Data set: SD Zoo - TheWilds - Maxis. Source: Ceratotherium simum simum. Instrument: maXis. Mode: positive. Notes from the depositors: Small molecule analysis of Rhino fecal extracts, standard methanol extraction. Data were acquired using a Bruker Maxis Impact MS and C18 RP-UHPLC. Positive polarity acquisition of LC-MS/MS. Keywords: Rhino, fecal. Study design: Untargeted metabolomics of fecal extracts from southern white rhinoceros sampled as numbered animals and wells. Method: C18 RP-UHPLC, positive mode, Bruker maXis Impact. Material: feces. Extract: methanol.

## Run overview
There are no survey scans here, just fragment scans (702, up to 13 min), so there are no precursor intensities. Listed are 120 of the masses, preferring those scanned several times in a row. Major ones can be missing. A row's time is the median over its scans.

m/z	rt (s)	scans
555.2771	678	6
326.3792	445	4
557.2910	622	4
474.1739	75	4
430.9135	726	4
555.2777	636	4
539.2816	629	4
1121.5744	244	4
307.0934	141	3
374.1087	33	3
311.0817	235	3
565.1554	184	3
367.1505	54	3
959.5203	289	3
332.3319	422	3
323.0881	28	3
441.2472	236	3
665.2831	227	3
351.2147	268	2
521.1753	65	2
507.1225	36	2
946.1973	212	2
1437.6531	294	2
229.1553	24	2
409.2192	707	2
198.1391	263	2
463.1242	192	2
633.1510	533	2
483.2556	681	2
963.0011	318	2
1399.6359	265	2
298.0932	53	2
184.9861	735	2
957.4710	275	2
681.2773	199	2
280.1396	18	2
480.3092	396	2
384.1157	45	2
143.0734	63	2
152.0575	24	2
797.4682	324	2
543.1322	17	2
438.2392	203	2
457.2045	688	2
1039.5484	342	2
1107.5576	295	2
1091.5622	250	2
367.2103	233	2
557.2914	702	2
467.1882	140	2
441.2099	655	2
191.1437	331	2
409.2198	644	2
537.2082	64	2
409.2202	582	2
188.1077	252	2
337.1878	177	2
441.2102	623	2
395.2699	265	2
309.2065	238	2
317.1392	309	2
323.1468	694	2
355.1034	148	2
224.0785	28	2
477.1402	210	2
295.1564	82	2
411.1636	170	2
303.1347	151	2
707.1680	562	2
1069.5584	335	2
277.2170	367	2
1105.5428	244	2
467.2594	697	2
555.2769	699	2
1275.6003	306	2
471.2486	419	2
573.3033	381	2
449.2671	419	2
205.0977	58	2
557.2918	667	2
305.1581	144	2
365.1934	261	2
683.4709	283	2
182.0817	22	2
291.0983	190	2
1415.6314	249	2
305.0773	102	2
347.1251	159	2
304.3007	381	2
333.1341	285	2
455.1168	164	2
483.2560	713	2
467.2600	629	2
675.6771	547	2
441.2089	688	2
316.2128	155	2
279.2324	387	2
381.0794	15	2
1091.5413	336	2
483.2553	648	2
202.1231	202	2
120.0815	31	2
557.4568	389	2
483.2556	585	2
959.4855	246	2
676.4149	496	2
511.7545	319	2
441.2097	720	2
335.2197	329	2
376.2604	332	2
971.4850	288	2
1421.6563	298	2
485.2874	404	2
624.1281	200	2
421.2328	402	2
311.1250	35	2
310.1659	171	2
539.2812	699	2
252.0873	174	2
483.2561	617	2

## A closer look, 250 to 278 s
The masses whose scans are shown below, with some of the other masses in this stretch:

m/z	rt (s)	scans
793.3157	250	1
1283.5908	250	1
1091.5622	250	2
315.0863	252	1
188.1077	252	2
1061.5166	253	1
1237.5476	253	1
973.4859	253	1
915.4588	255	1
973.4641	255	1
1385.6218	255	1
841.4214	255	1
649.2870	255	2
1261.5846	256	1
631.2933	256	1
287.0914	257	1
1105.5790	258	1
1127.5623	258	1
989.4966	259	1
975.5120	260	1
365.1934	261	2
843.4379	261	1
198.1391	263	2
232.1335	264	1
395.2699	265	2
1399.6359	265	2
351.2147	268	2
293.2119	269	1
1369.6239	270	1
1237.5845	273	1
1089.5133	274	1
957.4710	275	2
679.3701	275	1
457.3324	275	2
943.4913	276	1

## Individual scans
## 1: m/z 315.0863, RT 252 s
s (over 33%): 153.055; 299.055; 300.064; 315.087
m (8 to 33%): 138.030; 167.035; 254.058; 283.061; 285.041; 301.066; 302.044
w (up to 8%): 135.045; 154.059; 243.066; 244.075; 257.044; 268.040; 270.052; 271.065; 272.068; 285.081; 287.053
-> Ion C17H15O6+, likely [M+H]+ of C17H14O6; structure open. Likely class: Isoflavonoids.
Annotated peaks:
- m/z 135.045 C8H7O2+
- m/z 153.055 C8H9O3+
- m/z 167.035 C8H7O4+
- m/z 243.066 C14H11O4+ (C3H4O2 lost)
- m/z 254.058 C15H10O4+•
- m/z 283.061 C16H11O5+ (CH4O lost)
- m/z 285.041 C15H9O6+ (C2H6 lost)
- m/z 299.055 C16H11O6+ (CH4 lost)
- m/z 300.064 C16H12O6+•
- m/z 315.087 C17H15O6+ precursor

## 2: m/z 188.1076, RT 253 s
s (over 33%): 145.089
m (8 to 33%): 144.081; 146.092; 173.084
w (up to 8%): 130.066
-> Ion C12H14NO+, likely [M+H]+ of C12H13NO; structure open.
Annotated peaks:
- m/z 144.081 C10H10N+ (C2H4O lost)
- m/z 145.089 C10H11N+•
- m/z 173.084 C11H11NO+•

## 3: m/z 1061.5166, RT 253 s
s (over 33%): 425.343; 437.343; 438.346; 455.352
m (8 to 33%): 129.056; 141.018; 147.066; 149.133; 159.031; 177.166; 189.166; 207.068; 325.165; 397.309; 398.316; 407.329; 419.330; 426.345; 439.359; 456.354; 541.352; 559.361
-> Small ions: 149.133 C11H17+. No formula scored well. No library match.

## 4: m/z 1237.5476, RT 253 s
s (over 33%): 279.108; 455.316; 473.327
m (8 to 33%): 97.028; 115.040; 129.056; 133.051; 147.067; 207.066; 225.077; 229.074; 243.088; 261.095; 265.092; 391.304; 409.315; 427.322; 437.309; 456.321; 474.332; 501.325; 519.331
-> Ion C57H89O29+, likely [M+H]+ of C57H88O29; structure open. Likely class: Prenol lipids.
Annotated peaks:
- m/z 97.028 C5H5O2+
- m/z 115.040 C5H7O3+
- m/z 129.056 C6H9O3+
- m/z 133.051 C5H9O4+
- m/z 207.066 C11H11O4+
- m/z 225.077 C11H13O5+
- m/z 243.088 C11H15O6+
- m/z 265.092 C10H17O8+
- m/z 279.108 C11H19O8+
- m/z 391.304 C28H39O+
- m/z 409.315 C28H41O2+
- m/z 427.322 C28H43O3+
- m/z 437.309 C29H41O3+
- m/z 455.316 C29H43O4+
- m/z 473.327 C29H45O5+
- m/z 501.325 C30H45O6+
- m/z 519.331 C37H43O2+
Chance of each structure for C57H88O29 [M+H]+:
- CC1OC(OC2C(OC(=O)C34CCC(C)(C)CC3C3=CCC5C6(C)CC(O)C(OC7OC(C(=O)O)C(O)C(O)C7O)C(C)(C(=O)O)C6CCC5(C)C3(C)CC4O)OCC(O)C2O)C(O)C(O)C1OC1OCC(O)C(OC2OCC(O)(CO)C2O)C1O (in silico), p=0.05
- CC1OC(OC2C(OC(=O)C34CCC(C)(C)CC3C3=CCC5C6(C)CC(O)C(OC7OC(C(=O)O)C(O)C(O)C7O)C(C)(C(=O)O)C6CCC5(C)C3(C)CC4O)OCC(O)C2O)C(O)C(OC2OCC(O)(CO)C2O)C1OC1OCC(O)C(O)C1O, p=0.04
- CC1OC(OC2C(OC(=O)C34CCC(C)(C)CC3C3=CCC5C6(C)CC(O)C(OC7OC(C(=O)O)C(O)C(O)C7O)C(C)(C(=O)O)C6CCC5(C)C3(C)CC4O)OCC(O)C2O)C(O)C(OC2OCC(O)C(O)C2O)C1OC1OCC(O)C(O)C1O, p=0.03
- not listed, p=0.88

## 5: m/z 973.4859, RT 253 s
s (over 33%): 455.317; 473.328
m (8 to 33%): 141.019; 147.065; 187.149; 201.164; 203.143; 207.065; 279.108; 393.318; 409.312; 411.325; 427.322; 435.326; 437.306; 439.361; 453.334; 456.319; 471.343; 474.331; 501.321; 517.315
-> No formula scored well. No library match.

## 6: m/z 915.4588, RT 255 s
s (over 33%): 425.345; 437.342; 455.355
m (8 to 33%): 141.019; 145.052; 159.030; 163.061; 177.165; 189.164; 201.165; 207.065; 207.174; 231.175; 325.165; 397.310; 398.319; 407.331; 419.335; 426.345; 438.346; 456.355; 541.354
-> Ion C45H71O19+, likely [M+H]+ of C45H70O19; structure open.
Annotated peaks:
- m/z 141.019 C6H5O4+
- m/z 159.030 C6H7O5+
- m/z 163.061 C6H11O5+
- m/z 177.165 C13H21+
- m/z 189.164 C14H21+
- m/z 201.165 C15H21+
- m/z 207.065 C11H11O4+
- m/z 231.175 C16H23O+
- m/z 325.165 C17H25O6+
- m/z 397.310 C27H41O2+
- m/z 398.319 C27H42O2+•
- m/z 407.331 C29H43O+
- m/z 419.335 C30H43O+
- m/z 425.345 C29H45O2+
- m/z 437.342 C30H45O2+
- m/z 455.355 C30H47O3+
- m/z 541.354 C33H49O6+

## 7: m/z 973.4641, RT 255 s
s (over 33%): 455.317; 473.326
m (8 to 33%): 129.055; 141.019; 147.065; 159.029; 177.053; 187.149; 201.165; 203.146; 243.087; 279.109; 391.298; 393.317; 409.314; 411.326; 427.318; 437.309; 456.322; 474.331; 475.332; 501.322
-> Ion C47H73O21+, likely [M+H]+ of C47H72O21; structure open.
Annotated peaks:
- m/z 129.055 C6H9O3+
- m/z 141.019 C6H5O4+
- m/z 147.065 C6H11O4+
- m/z 159.029 C6H7O5+
- m/z 187.149 C14H19+
- m/z 201.165 C15H21+
- m/z 243.087 C11H15O6+
- m/z 279.109 C11H19O8+
- m/z 393.317 C28H41O+
- m/z 409.314 C28H41O2+
- m/z 411.326 C28H43O2+
- m/z 437.309 C29H41O3+
- m/z 455.317 C29H43O4+
- m/z 473.326 C36H41+
- m/z 501.322 C30H45O6+

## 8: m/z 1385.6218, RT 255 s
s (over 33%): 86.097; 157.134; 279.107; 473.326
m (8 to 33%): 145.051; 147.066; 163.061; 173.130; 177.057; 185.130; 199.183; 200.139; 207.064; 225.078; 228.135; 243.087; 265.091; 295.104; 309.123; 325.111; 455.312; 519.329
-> Small ions: 86.097 C5H12N+. No formula scored well. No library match.

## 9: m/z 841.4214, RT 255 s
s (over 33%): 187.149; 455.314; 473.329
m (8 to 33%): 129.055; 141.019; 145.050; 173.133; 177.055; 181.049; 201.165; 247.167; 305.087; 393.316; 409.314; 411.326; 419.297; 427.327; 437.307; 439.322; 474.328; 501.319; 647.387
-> Ion formula probably C42H65O17+.
Annotated peaks:
- m/z 129.055 C6H9O3+
- m/z 141.019 C6H5O4+
- m/z 145.050 C6H9O4+
- m/z 173.133 C13H17+
- m/z 177.055 C10H9O3+
- m/z 187.149 C14H19+
- m/z 201.165 C15H21+
- m/z 305.087 C12H17O9+
- m/z 393.316 C28H41O+
- m/z 409.314 C28H41O2+
- m/z 411.326 C28H43O2+
- m/z 419.297 C29H39O2+
- m/z 437.307 C29H41O3+
- m/z 439.322 C29H43O3+
- m/z 473.329 C29H45O5+

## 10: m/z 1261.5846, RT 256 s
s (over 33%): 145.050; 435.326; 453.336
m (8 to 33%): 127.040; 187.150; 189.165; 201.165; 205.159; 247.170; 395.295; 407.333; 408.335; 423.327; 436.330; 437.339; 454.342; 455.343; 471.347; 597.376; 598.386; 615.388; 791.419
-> Tentatively Ladyginoside D, CC1(C)CCC2(C(=O)OC3OC(COC4OC(CO)C(OC5OC(CO)C(O)C(O)C5O)C(O)C4O)C(O)C(O)C3O)CCC3(C)C(=CCC4C5(C)CCC(OC6OC(C(=O)O)C(OC7OC(CO)C(O)C(O)C7O)C(O)C6O)C(C)(CO)C5CCC43C)C2C1 or a related isomer (C60H96O30, [M+H-2H2O]+).
Annotated peaks:
- m/z 127.040 C6H7O3+
- m/z 145.050 C6H9O4+
- m/z 187.150 C14H19+
- m/z 189.165 C14H21+
- m/z 201.165 C15H21+
- m/z 205.159 C14H21O+
- m/z 247.170 C16H23O2+
- m/z 395.295 C27H39O2+
- m/z 407.333 C29H43O+
- m/z 423.327 C29H43O2+
- m/z 435.326 C30H43O2+
- m/z 453.336 C30H45O3+
- m/z 471.347 C30H47O4+

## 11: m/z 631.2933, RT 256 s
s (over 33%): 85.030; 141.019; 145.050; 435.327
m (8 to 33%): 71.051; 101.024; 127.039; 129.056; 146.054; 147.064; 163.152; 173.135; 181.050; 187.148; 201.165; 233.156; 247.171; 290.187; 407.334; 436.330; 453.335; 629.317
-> Small ions: 101.024 C4H5O3+, 85.030 C4H5O2+. No formula scored well. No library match.

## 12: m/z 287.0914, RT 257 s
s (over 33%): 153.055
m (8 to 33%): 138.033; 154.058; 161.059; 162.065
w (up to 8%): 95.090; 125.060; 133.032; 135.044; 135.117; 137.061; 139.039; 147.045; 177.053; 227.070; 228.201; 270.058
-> Ion C16H15O5+, likely [M+H]+ of C16H14O5; structure open.
Annotated peaks:
- m/z 135.044 C8H7O2+
- m/z 137.061 C8H9O2+
- m/z 138.033 C7H6O3+•
- m/z 139.039 C7H7O3+
- m/z 147.045 C9H7O2+
- m/z 153.055 C8H9O3+
Chance of each structure for C16H14O5 [M+H]+:
- Nissolin, COc1c(O)ccc2c1OC1c3ccc(O)cc3OCC21, p=0.18
- Kushenin, COc1cc2c(cc1O)OC1c3ccc(O)cc3OCC21, p=0.05
- Vesticarpan, COc1ccc2c(c1O)OC1c3ccc(O)cc3OCC21, p=0.04
- not listed, p=0.73

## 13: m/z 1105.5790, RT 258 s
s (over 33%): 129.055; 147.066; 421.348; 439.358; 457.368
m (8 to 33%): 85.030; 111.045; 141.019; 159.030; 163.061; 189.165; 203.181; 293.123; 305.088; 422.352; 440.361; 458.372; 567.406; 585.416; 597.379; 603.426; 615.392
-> Ion C54H89O23+, likely [M+H]+ of C54H88O23; structure open. Likely class: Prenol lipids.
Annotated peaks:
- m/z 85.030 C4H5O2+
- m/z 111.045 C6H7O2+
- m/z 129.055 C6H9O3+
- m/z 141.019 C6H5O4+
- m/z 147.066 C6H11O4+
- m/z 159.030 C6H7O5+
- m/z 163.061 C6H11O5+
- m/z 189.165 C14H21+
- m/z 203.181 C15H23+
- m/z 293.123 C12H21O8+
- m/z 305.088 C12H17O9+
- m/z 421.348 C30H45O+
- m/z 439.358 C30H47O2+
- m/z 457.368 C30H49O3+
- m/z 615.392 C36H55O8+
Chance of each structure for C54H88O23 [M+H]+:
- Primulic acid, CC1OC(OC2C(OC3CCC4(C)C(CCC5(C)C4CC=C4C6CC(C)(C)CCC6(CO)C(O)CC45C)C3(C)C)OC(C(=O)O)C(OC3OC(COC4OC(CO)C(O)C(O)C4O)C(O)C(O)C3O)C2O)C(O)C(O)C1O, p=0.08
- CC1OC(OC2C(OC3C(OC4CCC5(C)C(CCC6(C)C5CC=C5C7CC(C)(CO)CC(OC8OC(C)C(O)C(O)C8O)C7(C)CCC56C)C4(C)CO)OC(C(=O)O)C(O)C3O)OC(CO)C(O)C2O)C(O)C(O)C1O, p=0.03
- CC1OC(OC2C(OC3OC(CO)C(O)C(O)C3OC3OC(CO)C(O)C(O)C3O)OC(C(=O)OC3CCC4(C)C(CCC5(C)C4CC=C4C6CC(C)(C)CCC6(CO)C(O)CC45C)C3(C)C)C(O)C2O)C(O)C(O)C1O, p=0.03
- not listed, p=0.86

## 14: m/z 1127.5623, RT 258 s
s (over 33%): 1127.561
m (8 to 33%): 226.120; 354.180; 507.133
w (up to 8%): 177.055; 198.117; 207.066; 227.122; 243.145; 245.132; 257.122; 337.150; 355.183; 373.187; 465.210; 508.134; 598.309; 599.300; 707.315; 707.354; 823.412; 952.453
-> Elutes with scan 13, and together they fit one molecule, C54H88O23, as [M+H]+ there and [M+Na]+ here. So this ion is probably C54H88NaO23+.
Annotated peaks:
- m/z 177.055 C10H9O3+
- m/z 207.066 C11H11O4+
- m/z 226.120 C12H18O4+•
- m/z 1127.561 C54H88NaO23+ precursor

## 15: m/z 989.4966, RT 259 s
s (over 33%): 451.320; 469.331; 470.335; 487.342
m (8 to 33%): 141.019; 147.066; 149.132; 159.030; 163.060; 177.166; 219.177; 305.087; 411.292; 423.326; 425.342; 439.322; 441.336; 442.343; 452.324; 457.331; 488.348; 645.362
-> Ion C48H77O21+, likely [M+H]+ of C48H76O21; structure open.
Annotated peaks:
- m/z 141.019 C6H5O4+
- m/z 147.066 C6H11O4+
- m/z 159.030 C6H7O5+
- m/z 163.060 C6H11O5+
- m/z 305.087 C12H17O9+
- m/z 411.292 C27H39O3+
- m/z 423.326 C29H43O2+
- m/z 425.342 C29H45O2+
- m/z 439.322 C29H43O3+
- m/z 441.336 C29H45O3+
- m/z 451.320 C30H43O3+
- m/z 457.331 C29H45O4+
- m/z 487.342 C30H47O5+

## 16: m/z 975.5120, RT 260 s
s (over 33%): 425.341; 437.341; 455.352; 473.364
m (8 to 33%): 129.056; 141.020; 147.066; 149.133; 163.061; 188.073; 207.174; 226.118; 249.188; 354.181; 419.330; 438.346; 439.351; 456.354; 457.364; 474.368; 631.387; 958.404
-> Composition C48H79O20+; not identified further. A better scan would help confirm this.

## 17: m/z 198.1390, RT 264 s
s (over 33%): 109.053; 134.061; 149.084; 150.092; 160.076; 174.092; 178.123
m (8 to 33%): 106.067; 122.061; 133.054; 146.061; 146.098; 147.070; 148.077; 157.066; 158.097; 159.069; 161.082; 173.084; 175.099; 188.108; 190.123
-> No formula scored well. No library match.

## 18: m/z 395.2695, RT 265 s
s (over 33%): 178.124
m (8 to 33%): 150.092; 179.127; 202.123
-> Ion C25H35N2O2+, likely [M+H]+ of C25H34N2O2; structure open.
Annotated peaks:
- m/z 150.092 C9H12NO+
- m/z 178.124 C11H16NO+
- m/z 202.123 C13H16NO+

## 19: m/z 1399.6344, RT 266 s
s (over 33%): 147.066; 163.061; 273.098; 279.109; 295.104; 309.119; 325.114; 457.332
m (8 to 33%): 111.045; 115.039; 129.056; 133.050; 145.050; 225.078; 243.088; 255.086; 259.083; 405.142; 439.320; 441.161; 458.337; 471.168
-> Small ions: 129.056 C6H9O3+, 115.039 C5H7O3+. No formula scored well. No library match.

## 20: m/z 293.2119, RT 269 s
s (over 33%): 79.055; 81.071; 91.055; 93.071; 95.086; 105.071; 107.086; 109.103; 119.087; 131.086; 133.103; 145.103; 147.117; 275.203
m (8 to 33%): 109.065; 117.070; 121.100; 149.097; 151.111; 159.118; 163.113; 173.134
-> Composition C18H29O3+; not identified further.
Annotated peaks:
- m/z 79.055 C6H7+
- m/z 91.055 C7H7+
- m/z 93.071 C7H9+
- m/z 95.086 C7H11+
- m/z 105.071 C8H9+
- m/z 107.086 C8H11+
- m/z 109.065 C7H9O+
- m/z 109.103 C8H13+
- m/z 117.070 C9H9+
- m/z 119.087 C9H11+
- m/z 131.086 C10H11+
- m/z 145.103 C11H13+
- m/z 147.117 C11H15+
- m/z 149.097 C10H13O+
- m/z 159.118 C12H15+
- m/z 163.113 C11H15O+
- m/z 173.134 C13H17+
- m/z 275.203 C18H27O2+ (H2O lost)

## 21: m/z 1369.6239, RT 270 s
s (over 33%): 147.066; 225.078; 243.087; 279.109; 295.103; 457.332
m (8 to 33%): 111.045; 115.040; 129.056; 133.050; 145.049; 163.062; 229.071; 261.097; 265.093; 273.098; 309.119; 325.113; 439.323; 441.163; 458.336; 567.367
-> Small ions: 129.056 C6H9O3+, 115.040 C5H7O3+, 111.045 C6H7O2+. No formula scored well. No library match.

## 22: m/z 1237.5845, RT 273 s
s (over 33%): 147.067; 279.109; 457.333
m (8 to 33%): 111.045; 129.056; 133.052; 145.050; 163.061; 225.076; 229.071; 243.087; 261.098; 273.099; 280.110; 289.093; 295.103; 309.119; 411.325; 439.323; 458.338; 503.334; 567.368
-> Tentatively CC1OC(OC2C(OC(=O)C34CCC(C)(C)CC3C3=CCC5C6(C)CC(O)C(OC7OC(CO)C(O)C(O)C7OC7OC(CO)C(O)C(O)C7O)C(C)(C(=O)O)C6CCC5(C)C3(C)CC4)OCC(O)C2O)C(O)C(O)C1OC1OCC(O)C(O)C1O or a related isomer (C58H92O28, [M+H]+). Likely class: Prenol lipids.
Annotated peaks:
- m/z 111.045 C6H7O2+
- m/z 145.050 C6H9O4+
- m/z 163.061 C6H11O5+
- m/z 225.076 C11H13O5+
- m/z 229.071 C10H13O6+
- m/z 243.087 C11H15O6+
- m/z 261.098 C11H17O7+
- m/z 273.099 C12H17O7+
- m/z 279.109 C11H19O8+
- m/z 289.093 C12H17O8+
- m/z 295.103 C11H19O9+
- m/z 309.119 C12H21O9+
- m/z 439.323 C29H43O3+
- m/z 457.333 C29H45O4+
- m/z 503.334 C37H43O+

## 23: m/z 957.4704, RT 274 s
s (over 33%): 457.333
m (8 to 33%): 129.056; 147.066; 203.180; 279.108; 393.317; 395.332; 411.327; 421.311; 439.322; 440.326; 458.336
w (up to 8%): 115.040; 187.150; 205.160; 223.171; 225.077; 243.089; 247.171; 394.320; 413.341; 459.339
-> Tentatively CC1OC(OC2C(OC(=O)C34CCC(C)(C)CC3C3=CCC5C6(C)CC(O)C(OC7OC(C(=O)O)C(O)C(O)C7O)C(C)(C(=O)O)C6CCC5(C)C3(C)CC4)OCC(O)C2O)C(O)C(O)C1O or a related isomer (C47H72O20, [M+H]+). Likely class: Prenol lipids.
Annotated peaks:
- m/z 115.040 C5H7O3+
- m/z 129.056 C6H9O3+
- m/z 147.066 C6H11O4+
- m/z 187.150 C14H19+
- m/z 203.180 C15H23+
- m/z 205.160 C14H21O+
- m/z 223.171 C14H23O2+
- m/z 225.077 C11H13O5+
- m/z 243.089 C11H15O6+
- m/z 247.171 C16H23O2+
- m/z 279.108 C11H19O8+
- m/z 393.317 C28H41O+
- m/z 395.332 C28H43O+
- m/z 411.327 C28H43O2+
- m/z 421.311 C29H41O2+
- m/z 439.322 C29H43O3+
- m/z 457.333 C29H45O4+
Chance of each structure for C47H72O20 [M+H]+:
- CC1OC(OC2C(OC(=O)C34CCC(C)(C)CC3C3=CCC5C6(C)CC(O)C(OC7OC(C(=O)O)C(O)C(O)C7O)C(C)(C(=O)O)C6CCC5(C)C3(C)CC4)OCC(O)C2O)C(O)C(O)C1O, p=0.41
- Celosin H, CC1(C)CCC2(C(=O)OC3OC(CO)C(O)C(O)C3O)CCC3(C)C(=CCC4C5(C)CC(O)C(OC6OC(C(=O)O)C(O)C(OC7OCC(O)C(O)C7O)C6O)C(C)(C=O)C5CCC43C)C2C1, p=0.03
- CC1OC(OC(=O)C23CCC(C)(C)CC2C2=CCC4C5(C)CC(O)C(OC6OC(C(=O)O)C(O)C(O)C6O)C(C)(C(=O)O)C5CCC4(C)C2(C)CC3)C(OC2OCC(O)C(O)C2O)C(O)C1O (in silico), p=0.03
- not listed, p=0.53

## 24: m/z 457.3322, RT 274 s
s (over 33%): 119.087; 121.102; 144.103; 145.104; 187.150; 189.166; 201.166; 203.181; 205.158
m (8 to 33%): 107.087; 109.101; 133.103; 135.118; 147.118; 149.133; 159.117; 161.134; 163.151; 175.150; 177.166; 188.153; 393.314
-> Ion C29H45O4+, likely [M+H]+ of C29H44O4; structure open. A better scan would help confirm this.
Annotated peaks:
- m/z 109.101 C8H13+
- m/z 119.087 C9H11+
- m/z 121.102 C9H13+
- m/z 133.103 C10H13+
- m/z 135.118 C10H15+
- m/z 147.118 C11H15+
- m/z 149.133 C11H17+
- m/z 159.117 C12H15+
- m/z 161.134 C12H17+
- m/z 175.150 C13H19+
- m/z 187.150 C14H19+
- m/z 189.166 C14H21+
- m/z 203.181 C15H23+
Chance of each structure for C29H44O4 [M+H]+:
- 30-Norhederagenin, C=C1CCC2(C(=O)O)CCC3(C)C(=CCC4C5(C)CCC(O)C(C)(CO)C5CCC43C)C2C1, p=0.17
- CC1CCCC2(C(=O)O)CCC3(C)C(=CCC4C5(C)CC(O)C(=O)C(C)(C)C5CCC43C)C12, p=0.03
- not listed, p=0.80

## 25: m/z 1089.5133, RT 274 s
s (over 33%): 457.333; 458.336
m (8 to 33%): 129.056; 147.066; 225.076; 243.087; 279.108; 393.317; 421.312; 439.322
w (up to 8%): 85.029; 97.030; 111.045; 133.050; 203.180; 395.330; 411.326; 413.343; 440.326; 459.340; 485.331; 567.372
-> Level 3: C52H80O24 | [M+H]+ | 3-GluA-28-Xyl(1-4)Rha(1-2)Ara Medicagenic acid (NMR) or isomer | CC1OC(OC2C(OC(=O)C34CCC(C)(C)CC3C3=CCC5C6(C)CC(O)C(OC7OC(C(=O)O)C(O)C(O)C7O)C(C)(C(=O)O)C6CCC5(C)C3(C)CC4)OCC(O)C2O)C(O)C(O)C1OC1OCC(O)C(O)C1O. (Lipids and lipid-like molecules / Prenol lipids).
Annotated peaks:
- m/z 85.029 C4H5O2+
- m/z 111.045 C6H7O2+
- m/z 133.050 C5H9O4+
- m/z 147.066 C6H11O4+
- m/z 203.180 C15H23+
- m/z 225.076 C11H13O5+
- m/z 243.087 C11H15O6+
- m/z 279.108 C11H19O8+
- m/z 393.317 C28H41O+
- m/z 411.326 C28H43O2+
- m/z 413.343 C28H45O2+
- m/z 421.312 C29H41O2+
- m/z 439.322 C29H43O3+
- m/z 457.333 C29H45O4+
- m/z 485.331 C30H45O5+

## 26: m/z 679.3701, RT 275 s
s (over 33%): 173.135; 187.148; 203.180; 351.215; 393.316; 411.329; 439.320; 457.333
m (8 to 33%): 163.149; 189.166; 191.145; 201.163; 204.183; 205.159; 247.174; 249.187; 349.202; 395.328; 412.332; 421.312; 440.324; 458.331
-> Ion formula probably C36H55O12+.
Annotated peaks:
- m/z 163.149 C12H19+
- m/z 187.148 C14H19+
- m/z 189.166 C14H21+
- m/z 191.145 C13H19O+
- m/z 203.180 C15H23+
- m/z 205.159 C14H21O+
- m/z 249.187 C16H25O2+
- m/z 349.202 C20H29O5+
- m/z 393.316 C28H41O+
- m/z 411.329 C28H43O2+
- m/z 421.312 C29H41O2+
- m/z 457.333 C29H45O4+

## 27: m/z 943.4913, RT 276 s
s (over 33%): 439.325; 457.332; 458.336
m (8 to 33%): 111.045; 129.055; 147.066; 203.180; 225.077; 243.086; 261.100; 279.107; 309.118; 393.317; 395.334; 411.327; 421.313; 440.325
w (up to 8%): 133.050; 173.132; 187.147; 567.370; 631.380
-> Tentatively CC1OC(OC2C(OC(=O)C34CCC(C)(C)CC3C3=CCC5C6(C)CC(O)C(OC7OC(CO)C(O)C(O)C7O)C(C)(C(=O)O)C6CCC5(C)C3(C)CC4)OCC(O)C2O)C(O)C(O)C1O or a related isomer (C47H74O19, [M+H]+).
Annotated peaks:
- m/z 111.045 C6H7O2+
- m/z 129.055 C6H9O3+
- m/z 133.050 C5H9O4+
- m/z 147.066 C6H11O4+
- m/z 203.180 C15H23+
- m/z 225.077 C11H13O5+
- m/z 261.100 C11H17O7+
- m/z 309.118 C12H21O9+
- m/z 393.317 C28H41O+
- m/z 395.334 C28H43O+
- m/z 411.327 C28H43O2+
- m/z 421.313 C29H41O2+
- m/z 439.325 C29H43O3+
- m/z 457.332 C29H45O4+
- m/z 567.370 C35H51O6+

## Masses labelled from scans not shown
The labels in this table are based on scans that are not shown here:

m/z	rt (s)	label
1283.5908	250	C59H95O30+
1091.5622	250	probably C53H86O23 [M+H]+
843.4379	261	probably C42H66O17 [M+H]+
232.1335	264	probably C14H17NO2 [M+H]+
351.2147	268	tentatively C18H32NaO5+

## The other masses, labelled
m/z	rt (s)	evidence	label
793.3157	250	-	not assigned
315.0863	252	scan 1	probably C17H14O6 [M+H]+
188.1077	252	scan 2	probably C12H13NO [M+H]+
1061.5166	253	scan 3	not assigned
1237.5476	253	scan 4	probably C57H88O29 [M+H]+
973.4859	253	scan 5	not assigned
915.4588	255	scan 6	probably C45H70O19 [M+H]+
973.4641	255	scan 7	probably C47H72O21 [M+H]+
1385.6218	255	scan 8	not assigned
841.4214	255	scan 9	tentatively C42H65O17+
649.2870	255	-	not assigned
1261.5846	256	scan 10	tentatively Ladyginoside D or an isomer, C60H96O30 [M+H-2H2O]+
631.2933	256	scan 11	not assigned
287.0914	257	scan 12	probably C16H14O5 [M+H]+
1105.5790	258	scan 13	probably C54H88O23 [M+H]+
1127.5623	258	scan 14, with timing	probably [M+Na]+ of the molecule that gives 1105.5790 (C54H88O23)
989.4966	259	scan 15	probably C48H76O21 [M+H]+
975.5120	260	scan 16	probably C48H79O20+
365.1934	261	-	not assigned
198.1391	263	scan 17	not assigned
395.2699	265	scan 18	probably C25H34N2O2 [M+H]+
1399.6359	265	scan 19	not assigned
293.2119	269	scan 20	C18H29O3+
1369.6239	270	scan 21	not assigned
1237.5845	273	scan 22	tentatively CC1OC(OC2C(OC(=O)C34CCC(C)(C)CC3C3=CCC5C6(C)CC(O)C(OC7OC(CO)C(O)C(O)C7OC7OC(CO)C(O)C(O)C7O)C(C)(C(=O)O)C6CCC5(C)C3(C)CC4)OCC(O)C2O)C(O)C(O)C1OC1OCC(O)C(O)C1O or an isomer, C58H92O28 [M+H]+
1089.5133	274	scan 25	tentatively 3-GluA-28-Xyl(1-4)Rha(1-2)Ara Medicagenic acid (NMR) or an isomer, C52H80O24 [M+H]+
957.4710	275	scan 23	tentatively CC1OC(OC2C(OC(=O)C34CCC(C)(C)CC3C3=CCC5C6(C)CC(O)C(OC7OC(C(=O)O)C(O)C(O)C7O)C(C)(C(=O)O)C6CCC5(C)C3(C)CC4)OCC(O)C2O)C(O)C(O)C1O or an isomer, C47H72O20 [M+H]+
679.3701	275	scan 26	tentatively C36H55O12+
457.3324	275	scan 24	probably C29H44O4 [M+H]+
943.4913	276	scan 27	tentatively CC1OC(OC2C(OC(=O)C34CCC(C)(C)CC3C3=CCC5C6(C)CC(O)C(OC7OC(CO)C(O)C(O)C7O)C(C)(C(=O)O)C6CCC5(C)C3(C)CC4)OCC(O)C2O)C(O)C(O)C1O or an isomer, C47H74O19 [M+H]+

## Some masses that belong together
- At 258 s, 2 masses probably come from one molecule, C54H88O23: 1105.5790 [M+H]+ and 1127.5623 [M+Na]+.